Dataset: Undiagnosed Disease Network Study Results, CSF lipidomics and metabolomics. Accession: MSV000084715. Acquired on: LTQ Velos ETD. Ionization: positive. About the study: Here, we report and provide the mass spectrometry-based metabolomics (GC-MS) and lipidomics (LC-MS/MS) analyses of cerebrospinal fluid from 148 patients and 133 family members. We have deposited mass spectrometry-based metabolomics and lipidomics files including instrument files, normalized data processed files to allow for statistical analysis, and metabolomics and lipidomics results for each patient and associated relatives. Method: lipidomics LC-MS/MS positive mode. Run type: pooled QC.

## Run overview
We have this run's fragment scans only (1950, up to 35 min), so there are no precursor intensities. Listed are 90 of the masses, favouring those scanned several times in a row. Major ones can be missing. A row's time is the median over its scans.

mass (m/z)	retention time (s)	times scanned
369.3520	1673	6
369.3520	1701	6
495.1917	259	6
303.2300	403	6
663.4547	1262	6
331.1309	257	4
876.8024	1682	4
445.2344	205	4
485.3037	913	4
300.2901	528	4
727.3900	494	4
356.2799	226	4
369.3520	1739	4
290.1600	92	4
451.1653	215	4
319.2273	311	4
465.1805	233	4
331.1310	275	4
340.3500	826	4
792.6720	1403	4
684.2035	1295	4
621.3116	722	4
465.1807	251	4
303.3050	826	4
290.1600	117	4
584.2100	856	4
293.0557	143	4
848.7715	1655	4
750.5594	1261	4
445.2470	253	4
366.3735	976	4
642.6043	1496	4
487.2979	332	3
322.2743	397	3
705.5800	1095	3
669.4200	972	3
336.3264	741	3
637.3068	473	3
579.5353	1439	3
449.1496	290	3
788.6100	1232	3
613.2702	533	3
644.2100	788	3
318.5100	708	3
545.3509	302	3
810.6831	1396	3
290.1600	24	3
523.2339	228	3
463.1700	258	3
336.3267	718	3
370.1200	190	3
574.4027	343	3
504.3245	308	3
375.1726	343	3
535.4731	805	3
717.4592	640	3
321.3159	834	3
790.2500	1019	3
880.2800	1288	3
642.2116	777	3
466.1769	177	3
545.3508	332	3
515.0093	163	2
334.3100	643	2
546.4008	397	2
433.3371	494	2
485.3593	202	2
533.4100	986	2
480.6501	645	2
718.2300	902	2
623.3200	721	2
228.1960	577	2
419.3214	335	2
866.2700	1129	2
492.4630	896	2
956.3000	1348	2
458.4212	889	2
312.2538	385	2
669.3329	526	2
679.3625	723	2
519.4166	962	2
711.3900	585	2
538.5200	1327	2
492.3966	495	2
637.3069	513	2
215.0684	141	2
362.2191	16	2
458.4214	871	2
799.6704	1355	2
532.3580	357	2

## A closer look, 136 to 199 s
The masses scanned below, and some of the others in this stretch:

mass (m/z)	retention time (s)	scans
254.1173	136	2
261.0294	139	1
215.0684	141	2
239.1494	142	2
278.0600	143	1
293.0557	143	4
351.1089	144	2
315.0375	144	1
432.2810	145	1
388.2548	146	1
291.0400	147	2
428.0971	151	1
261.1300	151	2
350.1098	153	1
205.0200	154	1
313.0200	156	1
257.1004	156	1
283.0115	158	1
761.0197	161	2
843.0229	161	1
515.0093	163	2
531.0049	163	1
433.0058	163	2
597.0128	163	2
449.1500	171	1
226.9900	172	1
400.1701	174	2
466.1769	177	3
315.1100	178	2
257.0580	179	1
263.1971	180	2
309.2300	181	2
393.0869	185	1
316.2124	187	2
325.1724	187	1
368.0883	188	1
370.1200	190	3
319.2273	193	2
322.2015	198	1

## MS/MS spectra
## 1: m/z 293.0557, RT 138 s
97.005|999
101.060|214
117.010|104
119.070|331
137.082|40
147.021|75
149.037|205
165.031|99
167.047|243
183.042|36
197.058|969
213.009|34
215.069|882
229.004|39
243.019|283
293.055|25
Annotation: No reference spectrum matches. Ranked ion formulas (unconfirmed): C7H19O8P2+, score 0.13. Low-mass fragments fit 119.070 C5H11O3+, 101.060 C5H9O2+.

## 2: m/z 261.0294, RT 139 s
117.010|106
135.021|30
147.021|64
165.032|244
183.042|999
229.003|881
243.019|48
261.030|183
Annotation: Reads as metal adduct ion.

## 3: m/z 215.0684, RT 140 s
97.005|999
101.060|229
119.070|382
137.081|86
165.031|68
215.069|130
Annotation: Best ion formula, uncertain: C6H16O6P+. Class: Organic phosphonic acids and derivatives.
Fragment ions:
  m/z 97.005 CH6O3P+
  m/z 101.060 C5H9O2+
  m/z 119.070 C5H11O3+ (loss of CH5O3P)
  m/z 165.031 C5H10O4P+
  m/z 215.069 C6H16O6P+ (precursor)

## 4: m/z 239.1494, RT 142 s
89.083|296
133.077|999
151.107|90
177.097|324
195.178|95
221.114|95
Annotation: Best ion formula, uncertain: C10H23O6+. A better scan would help confirm this. Some main peaks are unassigned, so the spectrum may be mixed.

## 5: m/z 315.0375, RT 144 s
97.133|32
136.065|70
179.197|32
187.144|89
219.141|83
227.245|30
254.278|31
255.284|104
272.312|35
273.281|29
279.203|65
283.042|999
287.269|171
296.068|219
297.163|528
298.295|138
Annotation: Best ion formula, uncertain: C7H18NaO8P2+. A better scan would help confirm this.

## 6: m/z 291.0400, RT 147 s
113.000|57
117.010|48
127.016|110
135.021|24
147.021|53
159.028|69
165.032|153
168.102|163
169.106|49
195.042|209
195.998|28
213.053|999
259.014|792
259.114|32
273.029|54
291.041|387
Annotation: Reads as metal adduct ion.

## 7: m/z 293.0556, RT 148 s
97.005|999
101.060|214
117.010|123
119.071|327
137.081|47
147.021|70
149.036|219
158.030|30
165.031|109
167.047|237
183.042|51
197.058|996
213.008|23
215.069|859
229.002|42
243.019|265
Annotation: Best ion formula, uncertain: C7H19O8P2+. This ion alone may not settle the call.
Fragment ions:
  m/z 97.005 CH6O3P+
  m/z 101.060 C5H9O2+
  m/z 119.071 C5H11O3+
  m/z 137.081 C5H13O4+
  m/z 147.021 C5H8O3P+
  m/z 149.036 C5H10O3P+
  m/z 165.031 C5H10O4P+
  m/z 167.047 C5H12O4P+
  m/z 183.042 C5H12O5P+
  m/z 197.058 C6H14O5P+ (loss of CH5O3P)
  m/z 229.002 C5H11O6P2+
  m/z 243.019 C6H13O6P2+

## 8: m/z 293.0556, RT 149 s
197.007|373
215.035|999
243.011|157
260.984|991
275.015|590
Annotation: Best ion formula, uncertain: C7H19O8P2+. This ion alone may not settle the call. Some main peaks are unassigned, so the spectrum may be mixed.

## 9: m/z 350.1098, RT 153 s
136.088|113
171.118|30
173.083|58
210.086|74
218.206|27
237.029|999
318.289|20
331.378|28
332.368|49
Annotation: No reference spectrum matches. Ranked ion formulas (unconfirmed): C14H16N5O6+, score 0.34. Low-mass fragments fit 173.083 C9H9N4+.

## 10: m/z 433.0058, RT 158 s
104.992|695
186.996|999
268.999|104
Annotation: Probably not a sample metabolite as such: salt cluster ion, C10H15O10Na6+.

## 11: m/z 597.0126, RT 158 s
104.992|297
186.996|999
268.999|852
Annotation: Probably not a sample metabolite as such: salt cluster ion, C14H21O14Na8+.

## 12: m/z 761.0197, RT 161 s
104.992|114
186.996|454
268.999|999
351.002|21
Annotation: Probably not a sample metabolite as such: salt cluster ion, C18H27O18Na10+.

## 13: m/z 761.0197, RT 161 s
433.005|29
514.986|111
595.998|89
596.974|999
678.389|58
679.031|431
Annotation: Probably not a sample metabolite as such: salt cluster ion, C18H27O18Na10+. A better scan would help confirm this.

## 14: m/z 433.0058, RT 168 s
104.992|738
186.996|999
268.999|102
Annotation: Probably not a sample metabolite as such: salt cluster ion, C10H15O10Na6+.

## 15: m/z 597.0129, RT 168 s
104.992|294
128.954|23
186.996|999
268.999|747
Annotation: Probably not a sample metabolite as such: salt cluster ion, C14H21O14Na8+.

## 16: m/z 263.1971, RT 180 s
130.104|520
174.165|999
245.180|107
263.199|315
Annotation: Ion formula C12H27N2O4+; adduct and structure open. A better scan would help confirm this. Some main peaks are unassigned, so the spectrum may be mixed.

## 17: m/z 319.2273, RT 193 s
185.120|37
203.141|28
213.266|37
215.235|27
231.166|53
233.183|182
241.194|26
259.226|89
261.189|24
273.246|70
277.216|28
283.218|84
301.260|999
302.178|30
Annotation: Best ion formula, uncertain: C20H31O3+. Some main peaks are unassigned, so the spectrum may be mixed.

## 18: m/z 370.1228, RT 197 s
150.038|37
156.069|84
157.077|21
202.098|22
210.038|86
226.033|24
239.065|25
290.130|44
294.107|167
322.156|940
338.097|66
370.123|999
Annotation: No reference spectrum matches. Ranked ion formulas (unconfirmed): C19H20N3O3S+, score 0.83. If right, neutral C19H19N3O3S, [M+H]+. If C19H20N3O3S+: fragments: 338.097 C18H16N3O2S+, 322.156 C19H20N3O2+, 294.107 C17H16N3S+, 290.130 C18H16N3O+, 210.038 C13H8NS+.

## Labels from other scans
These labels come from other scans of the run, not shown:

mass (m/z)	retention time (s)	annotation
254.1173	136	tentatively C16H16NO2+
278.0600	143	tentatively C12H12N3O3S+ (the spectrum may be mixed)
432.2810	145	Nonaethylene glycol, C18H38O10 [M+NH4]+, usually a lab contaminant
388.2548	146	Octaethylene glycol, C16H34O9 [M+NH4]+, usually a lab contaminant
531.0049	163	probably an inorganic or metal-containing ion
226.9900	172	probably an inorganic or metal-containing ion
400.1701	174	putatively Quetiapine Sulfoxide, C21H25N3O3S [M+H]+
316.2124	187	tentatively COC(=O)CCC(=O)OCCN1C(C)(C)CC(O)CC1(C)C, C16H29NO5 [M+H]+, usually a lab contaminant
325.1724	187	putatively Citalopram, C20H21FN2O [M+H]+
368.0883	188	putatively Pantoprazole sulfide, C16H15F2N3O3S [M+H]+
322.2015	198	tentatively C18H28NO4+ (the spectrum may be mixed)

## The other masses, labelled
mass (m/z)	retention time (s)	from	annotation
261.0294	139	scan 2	probably a metal adduct ion
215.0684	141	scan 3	tentatively C6H16O6P+
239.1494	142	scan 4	tentatively C10H23O6+ (the spectrum may be mixed)
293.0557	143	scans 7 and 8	tentatively C7H19O8P2+
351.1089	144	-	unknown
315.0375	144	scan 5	tentatively C7H18NaO8P2+
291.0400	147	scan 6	probably a metal adduct ion
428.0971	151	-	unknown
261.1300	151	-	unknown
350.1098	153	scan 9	unknown
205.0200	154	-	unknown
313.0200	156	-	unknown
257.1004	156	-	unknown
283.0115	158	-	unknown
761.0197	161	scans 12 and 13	probably a salt cluster ion
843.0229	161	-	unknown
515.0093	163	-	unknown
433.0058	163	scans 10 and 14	probably a salt cluster ion
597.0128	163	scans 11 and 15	probably a salt cluster ion
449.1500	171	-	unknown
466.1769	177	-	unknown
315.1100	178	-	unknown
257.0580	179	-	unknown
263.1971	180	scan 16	probably C12H27N2O4+ (the spectrum may be mixed)
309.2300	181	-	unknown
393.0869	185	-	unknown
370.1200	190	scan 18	unknown
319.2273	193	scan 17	tentatively C20H31O3+ (the spectrum may be mixed)